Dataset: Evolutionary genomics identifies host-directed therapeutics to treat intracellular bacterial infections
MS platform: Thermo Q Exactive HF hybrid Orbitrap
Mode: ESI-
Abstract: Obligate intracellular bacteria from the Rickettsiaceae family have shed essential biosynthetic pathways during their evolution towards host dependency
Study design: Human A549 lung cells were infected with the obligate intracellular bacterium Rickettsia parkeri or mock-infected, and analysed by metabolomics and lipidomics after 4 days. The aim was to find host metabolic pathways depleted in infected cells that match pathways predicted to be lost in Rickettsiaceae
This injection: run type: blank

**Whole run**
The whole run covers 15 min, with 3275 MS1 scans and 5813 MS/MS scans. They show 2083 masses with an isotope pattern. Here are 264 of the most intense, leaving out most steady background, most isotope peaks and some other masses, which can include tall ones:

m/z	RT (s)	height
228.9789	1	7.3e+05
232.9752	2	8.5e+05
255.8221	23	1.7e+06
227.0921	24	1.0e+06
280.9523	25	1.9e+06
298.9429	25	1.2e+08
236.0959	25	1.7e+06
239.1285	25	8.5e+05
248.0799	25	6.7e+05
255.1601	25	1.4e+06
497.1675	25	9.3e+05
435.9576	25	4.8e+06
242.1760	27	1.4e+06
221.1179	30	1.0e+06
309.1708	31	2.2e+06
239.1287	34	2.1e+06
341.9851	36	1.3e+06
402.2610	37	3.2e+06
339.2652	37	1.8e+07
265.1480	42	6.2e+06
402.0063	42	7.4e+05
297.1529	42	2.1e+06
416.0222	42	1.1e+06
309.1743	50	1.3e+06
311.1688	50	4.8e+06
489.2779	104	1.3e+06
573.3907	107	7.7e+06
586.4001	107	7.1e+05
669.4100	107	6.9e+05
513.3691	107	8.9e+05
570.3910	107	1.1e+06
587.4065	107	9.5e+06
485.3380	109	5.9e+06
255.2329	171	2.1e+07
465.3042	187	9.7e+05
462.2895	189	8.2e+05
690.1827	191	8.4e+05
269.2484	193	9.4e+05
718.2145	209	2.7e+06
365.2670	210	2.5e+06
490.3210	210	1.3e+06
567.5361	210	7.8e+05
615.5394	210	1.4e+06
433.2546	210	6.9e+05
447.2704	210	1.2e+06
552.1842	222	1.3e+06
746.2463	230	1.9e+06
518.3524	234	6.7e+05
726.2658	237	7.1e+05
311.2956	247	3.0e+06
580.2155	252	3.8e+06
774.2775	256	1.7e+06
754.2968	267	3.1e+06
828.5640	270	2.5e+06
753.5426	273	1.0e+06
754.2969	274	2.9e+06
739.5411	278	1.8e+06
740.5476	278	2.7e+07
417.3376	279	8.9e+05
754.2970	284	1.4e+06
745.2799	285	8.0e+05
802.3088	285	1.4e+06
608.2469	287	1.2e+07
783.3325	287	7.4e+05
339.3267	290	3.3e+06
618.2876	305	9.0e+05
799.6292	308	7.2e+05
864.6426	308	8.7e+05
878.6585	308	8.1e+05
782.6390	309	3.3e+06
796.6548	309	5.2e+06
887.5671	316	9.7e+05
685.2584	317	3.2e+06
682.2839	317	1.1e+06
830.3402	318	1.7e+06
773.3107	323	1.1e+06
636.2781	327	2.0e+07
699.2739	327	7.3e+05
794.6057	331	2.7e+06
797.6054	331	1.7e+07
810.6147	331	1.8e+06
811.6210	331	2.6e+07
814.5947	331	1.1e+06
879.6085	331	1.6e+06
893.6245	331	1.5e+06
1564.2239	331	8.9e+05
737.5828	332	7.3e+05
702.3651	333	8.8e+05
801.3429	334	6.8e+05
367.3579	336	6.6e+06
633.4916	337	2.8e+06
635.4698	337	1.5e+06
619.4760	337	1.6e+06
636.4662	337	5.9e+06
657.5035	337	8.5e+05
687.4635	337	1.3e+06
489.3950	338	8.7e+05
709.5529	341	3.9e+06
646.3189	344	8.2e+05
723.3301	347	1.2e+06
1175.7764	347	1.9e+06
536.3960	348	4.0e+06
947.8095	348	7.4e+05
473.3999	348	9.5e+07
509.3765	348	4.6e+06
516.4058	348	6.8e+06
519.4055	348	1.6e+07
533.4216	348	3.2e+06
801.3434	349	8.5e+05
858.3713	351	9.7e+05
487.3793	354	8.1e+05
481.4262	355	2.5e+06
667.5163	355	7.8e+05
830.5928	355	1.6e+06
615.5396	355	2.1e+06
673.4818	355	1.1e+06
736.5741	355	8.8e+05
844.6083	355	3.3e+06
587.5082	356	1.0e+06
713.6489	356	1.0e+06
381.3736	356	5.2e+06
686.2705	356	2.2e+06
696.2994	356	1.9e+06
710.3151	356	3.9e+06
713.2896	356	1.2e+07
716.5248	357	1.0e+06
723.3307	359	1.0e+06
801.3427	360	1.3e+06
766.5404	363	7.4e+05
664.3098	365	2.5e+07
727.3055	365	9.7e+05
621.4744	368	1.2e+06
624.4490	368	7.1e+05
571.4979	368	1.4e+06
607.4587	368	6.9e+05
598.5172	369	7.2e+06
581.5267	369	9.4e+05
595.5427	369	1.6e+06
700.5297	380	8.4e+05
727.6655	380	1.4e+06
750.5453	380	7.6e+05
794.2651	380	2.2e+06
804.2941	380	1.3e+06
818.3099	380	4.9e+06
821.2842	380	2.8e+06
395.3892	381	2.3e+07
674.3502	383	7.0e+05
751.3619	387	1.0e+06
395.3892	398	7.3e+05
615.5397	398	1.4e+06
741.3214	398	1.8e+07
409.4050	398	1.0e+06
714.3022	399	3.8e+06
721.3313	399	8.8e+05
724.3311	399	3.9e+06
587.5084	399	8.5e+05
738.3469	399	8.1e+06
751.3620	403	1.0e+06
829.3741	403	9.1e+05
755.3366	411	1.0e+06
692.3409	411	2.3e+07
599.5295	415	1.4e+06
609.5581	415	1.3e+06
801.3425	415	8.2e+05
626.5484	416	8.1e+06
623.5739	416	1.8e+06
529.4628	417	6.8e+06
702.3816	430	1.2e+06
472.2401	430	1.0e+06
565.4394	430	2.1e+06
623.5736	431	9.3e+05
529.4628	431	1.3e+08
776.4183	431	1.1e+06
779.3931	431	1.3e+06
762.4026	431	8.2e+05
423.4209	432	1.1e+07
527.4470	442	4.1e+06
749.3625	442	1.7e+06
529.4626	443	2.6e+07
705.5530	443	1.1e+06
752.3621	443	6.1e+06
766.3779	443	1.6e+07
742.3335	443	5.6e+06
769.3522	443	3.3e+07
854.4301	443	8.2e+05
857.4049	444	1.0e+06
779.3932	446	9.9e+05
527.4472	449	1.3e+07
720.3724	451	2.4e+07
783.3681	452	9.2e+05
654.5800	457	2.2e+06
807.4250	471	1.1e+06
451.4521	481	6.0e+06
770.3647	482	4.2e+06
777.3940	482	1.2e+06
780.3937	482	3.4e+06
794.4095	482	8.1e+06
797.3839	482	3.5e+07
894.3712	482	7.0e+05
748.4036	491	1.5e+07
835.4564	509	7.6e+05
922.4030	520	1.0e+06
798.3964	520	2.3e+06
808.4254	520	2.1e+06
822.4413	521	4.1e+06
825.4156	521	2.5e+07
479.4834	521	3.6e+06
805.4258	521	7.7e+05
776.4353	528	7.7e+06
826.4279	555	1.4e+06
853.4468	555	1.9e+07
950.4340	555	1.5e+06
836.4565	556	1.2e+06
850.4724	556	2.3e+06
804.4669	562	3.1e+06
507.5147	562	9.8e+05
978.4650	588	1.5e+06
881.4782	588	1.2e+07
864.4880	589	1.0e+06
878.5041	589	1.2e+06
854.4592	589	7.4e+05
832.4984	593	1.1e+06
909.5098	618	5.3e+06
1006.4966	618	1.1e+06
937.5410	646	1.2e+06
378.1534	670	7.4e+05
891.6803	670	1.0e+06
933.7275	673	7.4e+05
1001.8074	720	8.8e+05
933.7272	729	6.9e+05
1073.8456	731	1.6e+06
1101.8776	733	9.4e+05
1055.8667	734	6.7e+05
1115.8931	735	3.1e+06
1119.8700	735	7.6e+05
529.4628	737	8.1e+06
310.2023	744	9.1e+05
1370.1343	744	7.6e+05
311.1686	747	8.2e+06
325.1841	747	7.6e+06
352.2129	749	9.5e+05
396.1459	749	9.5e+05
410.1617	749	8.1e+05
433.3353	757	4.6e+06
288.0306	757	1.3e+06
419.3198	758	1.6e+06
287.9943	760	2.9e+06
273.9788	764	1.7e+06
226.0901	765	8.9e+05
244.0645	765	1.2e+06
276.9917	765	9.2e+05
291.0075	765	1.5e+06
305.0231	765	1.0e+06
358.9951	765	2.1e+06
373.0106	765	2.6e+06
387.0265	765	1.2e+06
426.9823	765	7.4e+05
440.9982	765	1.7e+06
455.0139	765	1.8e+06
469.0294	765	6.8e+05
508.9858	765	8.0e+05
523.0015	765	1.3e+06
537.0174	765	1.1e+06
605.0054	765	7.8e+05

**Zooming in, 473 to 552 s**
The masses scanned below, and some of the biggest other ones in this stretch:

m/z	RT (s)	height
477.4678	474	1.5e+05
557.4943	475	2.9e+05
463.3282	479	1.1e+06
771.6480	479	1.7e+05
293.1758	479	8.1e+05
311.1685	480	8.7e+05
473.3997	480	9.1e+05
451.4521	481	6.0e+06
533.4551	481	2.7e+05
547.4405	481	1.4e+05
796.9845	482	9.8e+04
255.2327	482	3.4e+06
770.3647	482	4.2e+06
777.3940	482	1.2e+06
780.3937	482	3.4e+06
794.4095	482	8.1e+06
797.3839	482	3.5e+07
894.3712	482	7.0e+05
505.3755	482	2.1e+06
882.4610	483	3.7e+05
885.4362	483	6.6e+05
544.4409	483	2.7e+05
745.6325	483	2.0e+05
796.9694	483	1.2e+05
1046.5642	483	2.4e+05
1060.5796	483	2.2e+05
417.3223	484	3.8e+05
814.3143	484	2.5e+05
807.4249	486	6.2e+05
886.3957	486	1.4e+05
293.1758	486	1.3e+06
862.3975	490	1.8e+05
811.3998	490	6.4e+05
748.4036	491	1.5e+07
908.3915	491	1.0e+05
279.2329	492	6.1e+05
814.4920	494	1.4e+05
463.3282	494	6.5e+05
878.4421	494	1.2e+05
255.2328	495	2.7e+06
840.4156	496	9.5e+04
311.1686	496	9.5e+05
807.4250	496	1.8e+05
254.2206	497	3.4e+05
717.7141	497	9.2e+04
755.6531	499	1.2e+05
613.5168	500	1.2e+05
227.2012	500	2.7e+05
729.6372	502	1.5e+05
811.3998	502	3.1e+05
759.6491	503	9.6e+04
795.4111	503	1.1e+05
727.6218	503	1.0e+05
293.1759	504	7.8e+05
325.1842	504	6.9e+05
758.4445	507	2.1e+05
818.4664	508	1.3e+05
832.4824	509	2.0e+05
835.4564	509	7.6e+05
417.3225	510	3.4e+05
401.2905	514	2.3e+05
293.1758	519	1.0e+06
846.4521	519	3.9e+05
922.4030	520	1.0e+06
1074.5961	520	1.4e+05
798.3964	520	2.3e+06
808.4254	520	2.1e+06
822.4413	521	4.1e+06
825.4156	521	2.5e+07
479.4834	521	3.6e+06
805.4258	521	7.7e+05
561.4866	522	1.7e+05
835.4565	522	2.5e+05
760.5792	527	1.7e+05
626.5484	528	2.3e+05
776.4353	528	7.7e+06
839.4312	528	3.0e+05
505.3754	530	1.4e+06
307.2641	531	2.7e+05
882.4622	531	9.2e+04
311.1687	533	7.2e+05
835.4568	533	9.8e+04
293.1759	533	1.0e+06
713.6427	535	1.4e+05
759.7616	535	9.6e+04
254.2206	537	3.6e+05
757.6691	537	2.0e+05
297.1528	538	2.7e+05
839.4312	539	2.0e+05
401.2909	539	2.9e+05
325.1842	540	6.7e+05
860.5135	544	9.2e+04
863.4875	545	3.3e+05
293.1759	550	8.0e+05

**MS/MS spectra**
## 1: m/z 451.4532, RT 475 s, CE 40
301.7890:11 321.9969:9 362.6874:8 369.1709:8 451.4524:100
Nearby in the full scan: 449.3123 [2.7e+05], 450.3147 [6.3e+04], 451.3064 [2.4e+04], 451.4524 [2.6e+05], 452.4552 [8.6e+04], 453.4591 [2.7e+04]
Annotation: Tentative composition C30H59O2-. A better scan would help confirm this.

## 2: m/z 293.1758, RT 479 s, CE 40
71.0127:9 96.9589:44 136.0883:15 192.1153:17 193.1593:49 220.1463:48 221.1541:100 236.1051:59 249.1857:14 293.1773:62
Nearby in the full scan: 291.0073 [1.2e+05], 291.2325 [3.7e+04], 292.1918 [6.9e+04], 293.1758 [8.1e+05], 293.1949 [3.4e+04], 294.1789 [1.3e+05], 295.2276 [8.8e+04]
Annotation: Precursor ion composition C17H25O4-; no structure assigned.
Fragment ions: 293.1773 C17H25O4- (precursor); 249.1857 C16H25O2- (loss of CO2); 236.1051 C13H16O4-•; 221.1541 C14H21O2- (loss of C3H4O2); 220.1463 C14H20O2-•; 193.1593 C13H21O-; 192.1153 C12H16O2-•

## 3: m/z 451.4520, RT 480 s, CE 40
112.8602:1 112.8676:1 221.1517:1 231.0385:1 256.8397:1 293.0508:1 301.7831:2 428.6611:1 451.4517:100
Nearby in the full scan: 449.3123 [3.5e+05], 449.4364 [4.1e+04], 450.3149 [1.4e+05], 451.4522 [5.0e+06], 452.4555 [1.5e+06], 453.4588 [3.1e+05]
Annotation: Tentative composition C30H59O2-. A better scan would help confirm this.

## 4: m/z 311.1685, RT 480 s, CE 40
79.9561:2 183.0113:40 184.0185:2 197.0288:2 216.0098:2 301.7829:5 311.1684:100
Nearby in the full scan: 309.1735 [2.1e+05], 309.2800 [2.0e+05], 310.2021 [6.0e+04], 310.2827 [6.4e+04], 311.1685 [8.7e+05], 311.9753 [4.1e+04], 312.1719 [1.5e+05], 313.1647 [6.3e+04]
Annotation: Likely formula C17H28O3S ([M-H]-, ion C17H27O3S-). Confidence 0.98. Class: Benzene and substituted derivatives.
Chance of each structure for C17H28O3S [M-H]-: 4-undecan-3-ylbenzenesulfonic acid, CCCCCCCCC(CC)c1ccc(S(=O)(=O)O)cc1 (13%); 4-undecan-6-ylbenzenesulfonic acid, CCCCCC(CCCCC)c1ccc(S(=O)(=O)O)cc1 (11%); C11-LAS, CCCCCCC(CCCC)c1ccc(S(=O)(=O)O)cc1 (7%); 4-undecan-2-ylbenzenesulfonic acid, CCCCCCCCCC(C)c1ccc(S(=O)(=O)O)cc1 (7%); other (62%)
Fragment ions: 311.1684 C17H27O3S- (precursor); 197.0288 C9H9O3S-; 183.0113 C8H7O3S-

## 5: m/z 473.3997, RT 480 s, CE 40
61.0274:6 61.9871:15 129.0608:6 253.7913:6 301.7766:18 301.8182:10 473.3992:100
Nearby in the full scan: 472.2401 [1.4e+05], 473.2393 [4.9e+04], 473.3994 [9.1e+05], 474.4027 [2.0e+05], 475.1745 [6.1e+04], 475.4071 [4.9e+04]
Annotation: Tentative composition C31H53O3-. A better scan would help confirm this.

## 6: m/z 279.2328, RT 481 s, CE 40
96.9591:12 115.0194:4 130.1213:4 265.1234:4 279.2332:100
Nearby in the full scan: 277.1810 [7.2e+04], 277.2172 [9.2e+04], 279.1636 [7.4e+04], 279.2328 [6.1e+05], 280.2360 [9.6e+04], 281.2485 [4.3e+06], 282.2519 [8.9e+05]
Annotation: Tentative composition C18H31O2-. Possibly formed in the source.

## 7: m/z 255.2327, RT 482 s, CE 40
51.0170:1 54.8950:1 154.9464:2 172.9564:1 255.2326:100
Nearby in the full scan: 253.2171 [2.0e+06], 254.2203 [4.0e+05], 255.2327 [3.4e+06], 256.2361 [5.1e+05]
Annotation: Tentative composition C16H31O2-.

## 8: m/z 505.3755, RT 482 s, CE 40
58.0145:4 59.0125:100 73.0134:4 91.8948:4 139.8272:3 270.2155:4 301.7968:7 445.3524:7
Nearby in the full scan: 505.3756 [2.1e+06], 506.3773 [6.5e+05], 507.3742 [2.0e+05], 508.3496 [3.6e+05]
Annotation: Tentative composition C27H53O8-. A better scan would help confirm this.

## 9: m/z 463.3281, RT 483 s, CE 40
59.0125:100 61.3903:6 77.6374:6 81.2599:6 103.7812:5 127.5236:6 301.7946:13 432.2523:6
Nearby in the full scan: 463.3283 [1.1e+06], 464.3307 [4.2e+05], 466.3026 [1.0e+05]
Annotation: Tentative composition C24H47O8-. A better scan would help confirm this.

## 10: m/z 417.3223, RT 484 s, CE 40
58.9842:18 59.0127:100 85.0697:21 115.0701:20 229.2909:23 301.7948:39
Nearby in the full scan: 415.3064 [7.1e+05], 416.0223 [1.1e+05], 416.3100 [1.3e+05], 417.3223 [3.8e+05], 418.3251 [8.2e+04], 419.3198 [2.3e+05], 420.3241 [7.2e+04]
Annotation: Tentative composition C23H45O6-. Some main peaks are unassigned, so the spectrum may be mixed.

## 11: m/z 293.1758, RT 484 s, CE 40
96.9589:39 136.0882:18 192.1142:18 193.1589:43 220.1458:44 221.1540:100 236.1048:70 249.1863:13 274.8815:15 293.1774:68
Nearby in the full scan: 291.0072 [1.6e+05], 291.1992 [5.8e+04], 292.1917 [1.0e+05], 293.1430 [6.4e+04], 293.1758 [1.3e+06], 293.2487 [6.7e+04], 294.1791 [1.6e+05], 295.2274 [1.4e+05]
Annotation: Tentative composition C17H25O4-. The call may need more than this one scan. Confidence 0.83.
Fragment ions: 293.1774 C17H25O4- (precursor); 249.1863 C16H25O2- (loss of CO2); 236.1048 C13H16O4-•; 221.1540 C14H21O2- (loss of C3H4O2); 193.1589 C13H21O-

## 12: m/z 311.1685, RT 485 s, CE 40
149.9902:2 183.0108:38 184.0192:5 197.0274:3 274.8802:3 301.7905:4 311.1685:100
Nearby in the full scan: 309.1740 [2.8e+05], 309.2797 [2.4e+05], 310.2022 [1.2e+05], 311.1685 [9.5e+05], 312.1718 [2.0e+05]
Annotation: Composition C17H27O3S-; not identified further. A better scan would help confirm this.

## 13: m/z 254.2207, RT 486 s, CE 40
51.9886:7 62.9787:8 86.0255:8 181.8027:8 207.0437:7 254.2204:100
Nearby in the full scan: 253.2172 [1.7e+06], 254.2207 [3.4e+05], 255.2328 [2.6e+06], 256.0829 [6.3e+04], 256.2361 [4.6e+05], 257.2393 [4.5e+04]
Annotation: Tentative composition C16H29O2-. The selected precursor is its M+1 isotope peak.

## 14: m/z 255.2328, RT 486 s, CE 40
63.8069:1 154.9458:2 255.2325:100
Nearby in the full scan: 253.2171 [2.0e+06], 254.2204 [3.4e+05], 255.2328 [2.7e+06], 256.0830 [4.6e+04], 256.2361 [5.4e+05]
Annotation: Tentative composition C16H31O2-. A better scan would help confirm this.

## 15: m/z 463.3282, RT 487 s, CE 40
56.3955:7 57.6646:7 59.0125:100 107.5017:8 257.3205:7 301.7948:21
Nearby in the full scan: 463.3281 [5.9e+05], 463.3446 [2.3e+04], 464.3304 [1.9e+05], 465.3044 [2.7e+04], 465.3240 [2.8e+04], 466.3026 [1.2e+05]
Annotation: Tentative composition C24H47O8-. A better scan would help confirm this.

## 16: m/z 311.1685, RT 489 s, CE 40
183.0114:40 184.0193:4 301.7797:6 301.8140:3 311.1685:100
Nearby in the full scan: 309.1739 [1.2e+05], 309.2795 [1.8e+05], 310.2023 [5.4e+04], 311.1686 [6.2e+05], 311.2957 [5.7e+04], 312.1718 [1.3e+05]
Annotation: Likely formula C17H28O3S ([M-H]-, ion C17H27O3S-). Confidence 0.96. Class: Benzene and substituted derivatives.
Chance of each structure for C17H28O3S [M-H]-: 4-undecan-3-ylbenzenesulfonic acid, CCCCCCCCC(CC)c1ccc(S(=O)(=O)O)cc1 (13%); 4-undecan-6-ylbenzenesulfonic acid, CCCCCC(CCCCC)c1ccc(S(=O)(=O)O)cc1 (11%); C11-LAS, CCCCCCC(CCCC)c1ccc(S(=O)(=O)O)cc1 (7%); 4-undecan-2-ylbenzenesulfonic acid, CCCCCCCCCC(C)c1ccc(S(=O)(=O)O)cc1 (7%); other (62%)
Fragment ions: 311.1685 C17H27O3S- (precursor); 184.0193 C8H8O3S-•; 183.0114 C8H7O3S-

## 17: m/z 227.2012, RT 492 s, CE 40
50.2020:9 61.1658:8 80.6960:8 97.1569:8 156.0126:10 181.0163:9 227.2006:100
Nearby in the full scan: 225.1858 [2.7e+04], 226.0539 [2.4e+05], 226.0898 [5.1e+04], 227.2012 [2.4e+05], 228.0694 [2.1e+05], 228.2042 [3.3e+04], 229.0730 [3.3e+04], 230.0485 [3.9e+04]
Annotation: Tentative composition C14H27O2-. A better scan would help confirm this.

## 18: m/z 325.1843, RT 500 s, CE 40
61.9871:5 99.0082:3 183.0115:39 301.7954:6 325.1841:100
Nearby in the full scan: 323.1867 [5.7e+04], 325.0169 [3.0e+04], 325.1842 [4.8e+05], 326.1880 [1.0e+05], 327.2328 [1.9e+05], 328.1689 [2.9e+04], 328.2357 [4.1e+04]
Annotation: Composition C18H29O3S-; not identified further. Confidence 0.94. Class: Benzene and substituted derivatives.
Fragment ions: 325.1841 C18H29O3S- (precursor); 183.0115 C8H7O3S-; 99.0082 C4H3O3-

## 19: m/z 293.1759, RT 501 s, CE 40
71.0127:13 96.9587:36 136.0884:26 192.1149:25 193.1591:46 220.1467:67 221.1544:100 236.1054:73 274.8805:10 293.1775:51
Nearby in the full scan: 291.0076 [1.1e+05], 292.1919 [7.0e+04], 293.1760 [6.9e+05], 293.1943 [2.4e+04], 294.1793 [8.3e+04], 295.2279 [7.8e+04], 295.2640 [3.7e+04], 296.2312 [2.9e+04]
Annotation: Precursor ion composition C17H25O4-; no structure assigned.
Fragment ions: 293.1775 C17H25O4- (precursor); 236.1054 C13H16O4-•; 221.1544 C14H21O2- (loss of C3H4O2); 220.1467 C14H20O2-•; 193.1591 C13H21O-; 192.1149 C12H16O2-•

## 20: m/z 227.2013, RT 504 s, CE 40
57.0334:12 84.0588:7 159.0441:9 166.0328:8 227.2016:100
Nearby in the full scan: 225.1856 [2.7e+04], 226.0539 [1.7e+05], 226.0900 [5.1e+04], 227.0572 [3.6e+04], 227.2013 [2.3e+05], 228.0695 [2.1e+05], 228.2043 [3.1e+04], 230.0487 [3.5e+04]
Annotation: Tentative composition C14H27O2-.

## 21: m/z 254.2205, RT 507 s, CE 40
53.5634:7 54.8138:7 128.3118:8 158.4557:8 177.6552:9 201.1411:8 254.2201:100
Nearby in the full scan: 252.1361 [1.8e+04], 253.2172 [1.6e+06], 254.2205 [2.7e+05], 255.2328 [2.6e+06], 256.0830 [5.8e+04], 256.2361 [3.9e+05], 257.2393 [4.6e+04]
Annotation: Tentative composition C16H29O2-. The selected precursor is its M+1 isotope peak.

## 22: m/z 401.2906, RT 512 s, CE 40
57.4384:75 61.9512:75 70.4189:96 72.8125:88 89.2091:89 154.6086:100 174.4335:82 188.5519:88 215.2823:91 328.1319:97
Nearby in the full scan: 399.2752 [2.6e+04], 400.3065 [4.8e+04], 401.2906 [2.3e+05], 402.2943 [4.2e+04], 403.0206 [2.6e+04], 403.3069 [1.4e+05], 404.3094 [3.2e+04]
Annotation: Tentative composition C22H41O6-. A better scan would help confirm this. Some main peaks are unassigned, so the spectrum may be mixed.

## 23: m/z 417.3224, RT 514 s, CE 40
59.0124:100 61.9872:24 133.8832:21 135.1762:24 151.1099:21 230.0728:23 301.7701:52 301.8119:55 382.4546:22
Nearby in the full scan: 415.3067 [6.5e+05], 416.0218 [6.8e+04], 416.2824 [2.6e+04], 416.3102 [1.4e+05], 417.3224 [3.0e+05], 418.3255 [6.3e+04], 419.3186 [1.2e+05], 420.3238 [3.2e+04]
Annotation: Tentative composition C23H45O6-. Another ion of the same compound would help confirm this. Some main peaks are unassigned, so the spectrum may be mixed.

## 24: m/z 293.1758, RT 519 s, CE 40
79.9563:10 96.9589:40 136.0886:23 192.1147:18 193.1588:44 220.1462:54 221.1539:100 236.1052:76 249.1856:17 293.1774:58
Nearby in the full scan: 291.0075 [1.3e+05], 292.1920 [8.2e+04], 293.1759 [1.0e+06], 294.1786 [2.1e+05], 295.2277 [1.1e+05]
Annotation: The ion is best explained as C17H25O4-.
Fragment ions: 293.1774 C17H25O4- (precursor); 249.1856 C16H25O2- (loss of CO2); 236.1052 C13H16O4-•; 221.1539 C14H21O2- (loss of C3H4O2); 220.1462 C14H20O2-•; 192.1147 C12H16O2-•; 136.0886 C9H12O-•

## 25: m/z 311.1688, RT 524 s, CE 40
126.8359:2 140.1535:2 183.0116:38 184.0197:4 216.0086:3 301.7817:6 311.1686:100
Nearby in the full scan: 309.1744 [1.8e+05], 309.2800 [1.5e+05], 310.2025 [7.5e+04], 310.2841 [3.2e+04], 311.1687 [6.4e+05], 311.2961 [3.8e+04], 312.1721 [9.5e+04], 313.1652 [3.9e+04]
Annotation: Likely formula C17H28O3S ([M-H]-, ion C17H27O3S-). Confidence 0.95. Class: Benzene and substituted derivatives.
Chance of each structure for C17H28O3S [M-H]-: 4-undecan-3-ylbenzenesulfonic acid, CCCCCCCCC(CC)c1ccc(S(=O)(=O)O)cc1 (13%); 4-undecan-6-ylbenzenesulfonic acid, CCCCCC(CCCCC)c1ccc(S(=O)(=O)O)cc1 (11%); C11-LAS, CCCCCCC(CCCC)c1ccc(S(=O)(=O)O)cc1 (7%); 4-undecan-2-ylbenzenesulfonic acid, CCCCCCCCCC(C)c1ccc(S(=O)(=O)O)cc1 (7%); other (62%)
Fragment ions: 311.1686 C17H27O3S- (precursor); 183.0116 C8H7O3S-

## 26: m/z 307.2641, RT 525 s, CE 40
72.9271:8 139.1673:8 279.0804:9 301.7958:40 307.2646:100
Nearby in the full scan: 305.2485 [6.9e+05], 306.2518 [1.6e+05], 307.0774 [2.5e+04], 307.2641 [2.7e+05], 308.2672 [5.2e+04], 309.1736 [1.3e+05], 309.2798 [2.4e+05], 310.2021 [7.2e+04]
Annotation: Tentative composition C20H35O2-.

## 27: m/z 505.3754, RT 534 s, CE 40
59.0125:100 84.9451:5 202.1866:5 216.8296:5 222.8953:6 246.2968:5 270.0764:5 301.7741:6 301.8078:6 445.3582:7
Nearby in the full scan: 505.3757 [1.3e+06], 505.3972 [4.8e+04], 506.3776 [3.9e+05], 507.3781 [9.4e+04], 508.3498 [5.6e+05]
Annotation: Tentative formulas, best first: C28H49N4O4- 0.10. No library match.

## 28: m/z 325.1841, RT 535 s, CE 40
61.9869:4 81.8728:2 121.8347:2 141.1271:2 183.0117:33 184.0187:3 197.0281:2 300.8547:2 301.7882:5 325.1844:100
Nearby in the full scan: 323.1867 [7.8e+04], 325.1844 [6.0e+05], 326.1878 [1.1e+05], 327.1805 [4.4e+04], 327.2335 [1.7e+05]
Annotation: Composition C18H29O3S-; not identified further. Confidence 1.00. Class: Benzene and substituted derivatives.
Fragment ions: 325.1844 C18H29O3S- (precursor); 197.0281 C9H9O3S-; 183.0117 C8H7O3S-

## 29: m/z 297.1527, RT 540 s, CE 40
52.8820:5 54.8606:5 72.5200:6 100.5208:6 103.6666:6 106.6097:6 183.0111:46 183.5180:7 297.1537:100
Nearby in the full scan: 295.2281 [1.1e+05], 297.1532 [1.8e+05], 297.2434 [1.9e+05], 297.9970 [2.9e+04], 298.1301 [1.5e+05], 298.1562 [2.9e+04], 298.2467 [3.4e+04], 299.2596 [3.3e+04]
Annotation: Composition C16H25O3S-; not identified further. A better scan would help confirm this. The spectrum may be mixed.

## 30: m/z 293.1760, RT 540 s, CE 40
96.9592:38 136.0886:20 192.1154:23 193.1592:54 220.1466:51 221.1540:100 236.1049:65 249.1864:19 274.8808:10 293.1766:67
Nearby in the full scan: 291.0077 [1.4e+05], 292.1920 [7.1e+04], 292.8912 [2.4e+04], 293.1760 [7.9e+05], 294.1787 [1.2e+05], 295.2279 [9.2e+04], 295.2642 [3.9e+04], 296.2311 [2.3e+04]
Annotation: The ion is best explained as C17H25O4-.
Fragment ions: 293.1766 C17H25O4- (precursor); 249.1864 C16H25O2- (loss of CO2); 236.1049 C13H16O4-•; 221.1540 C14H21O2- (loss of C3H4O2); 220.1466 C14H20O2-•; 193.1592 C13H21O-; 192.1154 C12H16O2-•; 136.0886 C9H12O-•

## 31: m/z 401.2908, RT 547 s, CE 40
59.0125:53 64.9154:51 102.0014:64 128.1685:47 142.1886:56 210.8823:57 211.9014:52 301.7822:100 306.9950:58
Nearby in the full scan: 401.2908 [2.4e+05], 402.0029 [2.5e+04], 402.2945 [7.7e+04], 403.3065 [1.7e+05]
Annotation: Tentative composition C22H41O6-. Some main peaks are unassigned, so the spectrum may be mixed.

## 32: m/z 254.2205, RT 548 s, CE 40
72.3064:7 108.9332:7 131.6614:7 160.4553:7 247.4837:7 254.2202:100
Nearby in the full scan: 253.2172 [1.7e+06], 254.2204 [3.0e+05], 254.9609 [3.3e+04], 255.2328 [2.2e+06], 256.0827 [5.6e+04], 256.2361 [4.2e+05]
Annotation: Tentative composition C16H29O2-. The selected precursor is its M+1 isotope peak.

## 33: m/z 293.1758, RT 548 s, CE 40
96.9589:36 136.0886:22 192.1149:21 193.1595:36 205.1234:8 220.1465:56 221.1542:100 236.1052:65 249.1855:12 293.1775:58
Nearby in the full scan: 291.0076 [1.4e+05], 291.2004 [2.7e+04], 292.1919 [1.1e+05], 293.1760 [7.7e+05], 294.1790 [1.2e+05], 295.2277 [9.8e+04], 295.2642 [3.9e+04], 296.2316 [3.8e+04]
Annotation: Formula only (level 4): ion C17H25O4-; adduct uncertain.
Fragment ions: 293.1775 C17H25O4- (precursor); 249.1855 C16H25O2- (loss of CO2); 236.1052 C13H16O4-•; 221.1542 C14H21O2- (loss of C3H4O2); 220.1465 C14H20O2-•; 205.1234 C13H17O2- (loss of C4H8O2); 193.1595 C13H21O-; 192.1149 C12H16O2-•; 136.0886 C9H12O-•

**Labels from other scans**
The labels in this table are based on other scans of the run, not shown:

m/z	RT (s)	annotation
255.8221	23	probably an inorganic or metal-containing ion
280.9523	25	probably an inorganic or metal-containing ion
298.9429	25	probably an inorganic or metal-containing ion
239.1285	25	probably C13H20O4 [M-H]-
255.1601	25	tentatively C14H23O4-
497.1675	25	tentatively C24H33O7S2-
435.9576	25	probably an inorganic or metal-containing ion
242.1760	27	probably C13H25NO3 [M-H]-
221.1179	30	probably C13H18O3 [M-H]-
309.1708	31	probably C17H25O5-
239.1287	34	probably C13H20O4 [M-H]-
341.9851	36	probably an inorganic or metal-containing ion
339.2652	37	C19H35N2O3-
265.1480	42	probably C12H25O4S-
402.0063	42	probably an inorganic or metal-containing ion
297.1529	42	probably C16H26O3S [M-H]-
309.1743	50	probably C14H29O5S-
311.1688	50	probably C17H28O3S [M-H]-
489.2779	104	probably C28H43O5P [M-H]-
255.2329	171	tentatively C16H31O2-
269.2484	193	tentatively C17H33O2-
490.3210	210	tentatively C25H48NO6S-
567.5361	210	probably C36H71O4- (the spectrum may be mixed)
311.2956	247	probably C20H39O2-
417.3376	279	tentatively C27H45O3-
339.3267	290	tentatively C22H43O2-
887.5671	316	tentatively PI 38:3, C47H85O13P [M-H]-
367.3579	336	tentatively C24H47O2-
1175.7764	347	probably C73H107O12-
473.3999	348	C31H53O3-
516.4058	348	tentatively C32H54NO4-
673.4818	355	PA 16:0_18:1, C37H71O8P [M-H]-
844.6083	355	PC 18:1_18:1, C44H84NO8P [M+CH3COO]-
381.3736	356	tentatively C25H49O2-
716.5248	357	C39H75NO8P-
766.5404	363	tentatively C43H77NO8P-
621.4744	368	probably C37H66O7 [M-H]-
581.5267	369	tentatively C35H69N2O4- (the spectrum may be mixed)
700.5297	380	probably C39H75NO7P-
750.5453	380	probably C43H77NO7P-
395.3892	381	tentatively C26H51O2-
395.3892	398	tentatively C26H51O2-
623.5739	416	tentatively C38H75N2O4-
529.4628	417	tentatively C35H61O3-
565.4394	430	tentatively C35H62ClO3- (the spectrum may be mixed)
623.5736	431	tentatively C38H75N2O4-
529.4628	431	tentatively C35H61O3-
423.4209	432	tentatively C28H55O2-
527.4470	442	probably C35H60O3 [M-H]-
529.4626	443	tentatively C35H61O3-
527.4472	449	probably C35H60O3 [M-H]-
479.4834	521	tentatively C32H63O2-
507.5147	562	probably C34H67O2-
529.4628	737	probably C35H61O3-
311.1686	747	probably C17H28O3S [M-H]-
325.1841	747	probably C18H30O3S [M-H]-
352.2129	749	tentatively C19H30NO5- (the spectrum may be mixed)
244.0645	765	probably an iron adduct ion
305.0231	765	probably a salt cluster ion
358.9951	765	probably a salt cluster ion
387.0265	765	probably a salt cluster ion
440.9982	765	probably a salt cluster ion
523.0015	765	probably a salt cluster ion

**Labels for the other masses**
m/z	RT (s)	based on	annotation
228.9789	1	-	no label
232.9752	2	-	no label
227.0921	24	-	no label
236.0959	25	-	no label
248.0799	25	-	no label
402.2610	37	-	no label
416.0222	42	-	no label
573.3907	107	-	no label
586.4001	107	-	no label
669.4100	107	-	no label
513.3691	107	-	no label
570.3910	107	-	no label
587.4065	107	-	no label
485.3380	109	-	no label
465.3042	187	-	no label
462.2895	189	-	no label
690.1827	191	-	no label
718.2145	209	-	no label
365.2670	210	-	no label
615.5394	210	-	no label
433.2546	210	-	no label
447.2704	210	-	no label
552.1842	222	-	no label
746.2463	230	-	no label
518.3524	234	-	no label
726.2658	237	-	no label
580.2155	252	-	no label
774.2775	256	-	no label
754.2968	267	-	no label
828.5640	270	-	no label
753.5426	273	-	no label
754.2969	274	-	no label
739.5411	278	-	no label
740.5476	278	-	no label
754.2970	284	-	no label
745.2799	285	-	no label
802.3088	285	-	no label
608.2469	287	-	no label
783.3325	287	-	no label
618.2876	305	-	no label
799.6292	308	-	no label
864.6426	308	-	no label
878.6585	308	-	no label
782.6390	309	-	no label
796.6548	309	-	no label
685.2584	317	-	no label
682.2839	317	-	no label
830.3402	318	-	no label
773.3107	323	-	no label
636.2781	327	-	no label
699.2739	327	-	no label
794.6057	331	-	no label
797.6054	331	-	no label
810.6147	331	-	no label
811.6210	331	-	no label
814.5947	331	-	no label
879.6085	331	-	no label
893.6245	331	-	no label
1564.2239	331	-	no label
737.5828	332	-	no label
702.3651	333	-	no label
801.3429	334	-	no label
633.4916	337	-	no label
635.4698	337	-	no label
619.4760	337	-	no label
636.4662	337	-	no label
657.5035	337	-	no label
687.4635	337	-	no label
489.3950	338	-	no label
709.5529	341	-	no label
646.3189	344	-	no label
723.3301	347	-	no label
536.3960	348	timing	probably [M+NO3]- of the molecule that gives 473.3999 (C31H54O3)
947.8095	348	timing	probably [2M-H]- of the molecule that gives 473.3999 (C31H54O3)
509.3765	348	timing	probably [M+Cl]- of the molecule that gives 473.3999 (C31H54O3)
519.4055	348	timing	probably [M+HCOO]- of the molecule that gives 473.3999 (C31H54O3)
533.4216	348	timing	probably [M+CH3COO]- of the molecule that gives 473.3999 (C31H54O3)
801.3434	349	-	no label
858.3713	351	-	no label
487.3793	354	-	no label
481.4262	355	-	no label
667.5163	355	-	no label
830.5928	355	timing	probably [M+HCOO]- of the molecule that gives 844.6083 (PC 18:1_18:1)
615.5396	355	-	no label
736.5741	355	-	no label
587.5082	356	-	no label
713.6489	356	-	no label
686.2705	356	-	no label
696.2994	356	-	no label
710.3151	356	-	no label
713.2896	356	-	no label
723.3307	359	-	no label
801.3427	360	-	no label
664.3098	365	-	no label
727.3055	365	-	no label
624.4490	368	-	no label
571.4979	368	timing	probably [M+Cl]- of the molecule that gives 581.5267 (tentatively C34H68N2O2)
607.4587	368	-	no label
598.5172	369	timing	probably [M+NO3]- of the molecule that gives 581.5267 (tentatively C34H68N2O2)
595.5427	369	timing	probably [M+CH3COO]- of the molecule that gives 581.5267 (tentatively C34H68N2O2)
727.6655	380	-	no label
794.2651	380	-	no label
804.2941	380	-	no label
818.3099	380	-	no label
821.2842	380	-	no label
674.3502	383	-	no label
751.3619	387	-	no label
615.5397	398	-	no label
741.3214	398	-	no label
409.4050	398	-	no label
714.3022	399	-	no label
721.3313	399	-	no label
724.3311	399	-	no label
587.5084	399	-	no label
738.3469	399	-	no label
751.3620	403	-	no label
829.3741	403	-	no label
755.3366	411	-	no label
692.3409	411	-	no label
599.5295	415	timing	probably [M+Cl]- of the molecule that gives 623.5739 (tentatively C36H72N2O2)
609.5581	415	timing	probably [M+HCOO]- of the molecule that gives 623.5739 (tentatively C36H72N2O2)
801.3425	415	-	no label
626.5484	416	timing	probably [M+NO3]- of the molecule that gives 623.5739 (tentatively C36H72N2O2)
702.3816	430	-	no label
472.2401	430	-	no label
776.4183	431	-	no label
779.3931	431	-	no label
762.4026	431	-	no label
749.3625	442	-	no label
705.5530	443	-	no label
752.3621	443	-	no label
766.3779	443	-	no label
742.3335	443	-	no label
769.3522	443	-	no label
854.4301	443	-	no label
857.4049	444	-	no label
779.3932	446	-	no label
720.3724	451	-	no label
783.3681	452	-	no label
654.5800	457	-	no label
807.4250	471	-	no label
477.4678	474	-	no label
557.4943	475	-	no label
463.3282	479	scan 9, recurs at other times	tentatively C24H47O8- (perhaps background, or a peak's tail)
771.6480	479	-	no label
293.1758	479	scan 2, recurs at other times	C17H25O4- (perhaps background, or a peak's tail)
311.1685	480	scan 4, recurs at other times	probably C17H28O3S [M-H]- (perhaps background, or a peak's tail)
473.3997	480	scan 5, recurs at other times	tentatively C31H53O3- (perhaps background, or a peak's tail)
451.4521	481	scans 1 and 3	tentatively C30H59O2-
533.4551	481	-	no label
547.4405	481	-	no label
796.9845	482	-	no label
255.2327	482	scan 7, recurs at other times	tentatively C16H31O2- (perhaps background, or a peak's tail)
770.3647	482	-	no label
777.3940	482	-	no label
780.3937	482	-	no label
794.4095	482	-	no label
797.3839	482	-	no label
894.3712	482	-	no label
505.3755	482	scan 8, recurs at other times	tentatively C27H53O8- (perhaps background, or a peak's tail)
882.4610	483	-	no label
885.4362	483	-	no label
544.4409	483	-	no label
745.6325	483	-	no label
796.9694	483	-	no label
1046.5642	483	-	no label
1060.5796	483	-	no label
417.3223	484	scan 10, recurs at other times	tentatively C23H45O6- (the spectrum may be mixed) (perhaps background, or a peak's tail)
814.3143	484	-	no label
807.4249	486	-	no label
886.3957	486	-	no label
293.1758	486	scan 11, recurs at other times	tentatively C17H25O4- (perhaps background, or a peak's tail)
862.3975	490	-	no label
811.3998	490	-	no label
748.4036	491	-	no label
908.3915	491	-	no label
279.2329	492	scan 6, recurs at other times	tentatively C18H31O2- (perhaps background, or a peak's tail)
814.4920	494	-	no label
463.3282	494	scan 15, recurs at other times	tentatively C24H47O8- (perhaps background, or a peak's tail)
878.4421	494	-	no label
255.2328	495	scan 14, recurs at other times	tentatively C16H31O2- (perhaps background, or a peak's tail)
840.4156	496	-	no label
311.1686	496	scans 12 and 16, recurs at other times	probably C17H28O3S [M-H]- (perhaps background, or a peak's tail)
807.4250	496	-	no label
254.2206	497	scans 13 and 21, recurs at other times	perhaps an isotope peak of C16H29O2- (perhaps background, or a peak's tail)
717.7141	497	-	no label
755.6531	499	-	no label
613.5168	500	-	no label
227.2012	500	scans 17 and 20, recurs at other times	tentatively C14H27O2- (perhaps background, or a peak's tail)
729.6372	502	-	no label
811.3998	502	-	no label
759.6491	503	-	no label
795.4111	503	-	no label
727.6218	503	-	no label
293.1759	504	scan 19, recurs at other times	C17H25O4- (perhaps background, or a peak's tail)
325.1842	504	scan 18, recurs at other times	C18H29O3S- (perhaps background, or a peak's tail)
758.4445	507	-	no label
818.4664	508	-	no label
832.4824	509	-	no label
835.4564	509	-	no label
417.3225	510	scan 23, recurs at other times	tentatively C23H45O6- (the spectrum may be mixed) (perhaps background, or a peak's tail)
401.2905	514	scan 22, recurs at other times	tentatively C22H41O6- (the spectrum may be mixed) (perhaps background, or a peak's tail)
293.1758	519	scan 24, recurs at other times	C17H25O4- (perhaps background, or a peak's tail)
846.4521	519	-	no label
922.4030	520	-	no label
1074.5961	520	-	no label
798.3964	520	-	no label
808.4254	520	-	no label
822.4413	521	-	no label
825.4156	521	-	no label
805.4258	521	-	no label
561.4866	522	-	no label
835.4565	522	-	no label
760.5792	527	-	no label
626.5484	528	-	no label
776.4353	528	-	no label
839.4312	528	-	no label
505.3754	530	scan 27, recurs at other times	no label (perhaps background, or a peak's tail)
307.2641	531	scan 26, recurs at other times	tentatively C20H35O2- (perhaps background, or a peak's tail)
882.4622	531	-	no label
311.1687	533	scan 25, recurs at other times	probably C17H28O3S [M-H]- (perhaps background, or a peak's tail)
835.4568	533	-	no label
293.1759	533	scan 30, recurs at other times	C17H25O4- (perhaps background, or a peak's tail)
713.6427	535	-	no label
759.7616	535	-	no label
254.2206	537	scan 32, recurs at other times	perhaps an isotope peak of C16H29O2- (perhaps background, or a peak's tail)
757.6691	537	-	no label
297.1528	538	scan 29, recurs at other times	probably C16H25O3S- (the spectrum may be mixed) (perhaps background, or a peak's tail)
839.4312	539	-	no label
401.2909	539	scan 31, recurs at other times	tentatively C22H41O6- (the spectrum may be mixed) (perhaps background, or a peak's tail)
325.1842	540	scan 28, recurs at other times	C18H29O3S- (perhaps background, or a peak's tail)
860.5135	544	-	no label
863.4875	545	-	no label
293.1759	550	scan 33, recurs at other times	C17H25O4- (perhaps background, or a peak's tail)
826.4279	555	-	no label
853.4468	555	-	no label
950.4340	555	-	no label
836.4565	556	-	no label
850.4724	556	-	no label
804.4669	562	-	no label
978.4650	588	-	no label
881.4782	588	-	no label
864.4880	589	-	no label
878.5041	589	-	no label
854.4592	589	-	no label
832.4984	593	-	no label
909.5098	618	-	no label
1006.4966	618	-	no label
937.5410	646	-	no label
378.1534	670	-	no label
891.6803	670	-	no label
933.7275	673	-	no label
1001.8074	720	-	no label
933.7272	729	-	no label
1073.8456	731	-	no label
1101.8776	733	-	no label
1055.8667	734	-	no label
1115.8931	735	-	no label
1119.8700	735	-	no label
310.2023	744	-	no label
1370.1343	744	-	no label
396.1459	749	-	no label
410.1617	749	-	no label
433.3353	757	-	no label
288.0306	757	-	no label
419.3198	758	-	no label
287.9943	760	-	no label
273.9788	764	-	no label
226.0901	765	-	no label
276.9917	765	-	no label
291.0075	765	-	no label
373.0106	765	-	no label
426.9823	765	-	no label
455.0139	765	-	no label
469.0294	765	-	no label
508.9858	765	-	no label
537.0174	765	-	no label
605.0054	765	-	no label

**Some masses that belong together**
- At 348 s, 6 masses probably come from one molecule, C31H54O3: 473.3999 [M-H]-, 519.4055 [M+HCOO]-, 533.4216 [M+CH3COO]-, 509.3765 [M+Cl]-, 536.3960 [M+NO3]- and 947.8095 [2M-H]-.
- At 355 s, 2 masses probably come from one molecule, PC 18:1_18:1 (C44H84NO8P): 844.6083 [M+CH3COO]- and 830.5928 [M+HCOO]-.
- At 369 s, 4 masses probably come from one molecule, C34H68N2O2: 581.5267 [M+HCOO]-, 595.5427 [M+CH3COO]-, 571.4979 [M+Cl]- and 598.5172 [M+NO3]-.
- At 416 s, 4 masses probably come from one molecule, C36H72N2O2: 623.5739 [M+CH3COO]-, 609.5581 [M+HCOO]-, 599.5295 [M+Cl]- and 626.5484 [M+NO3]-.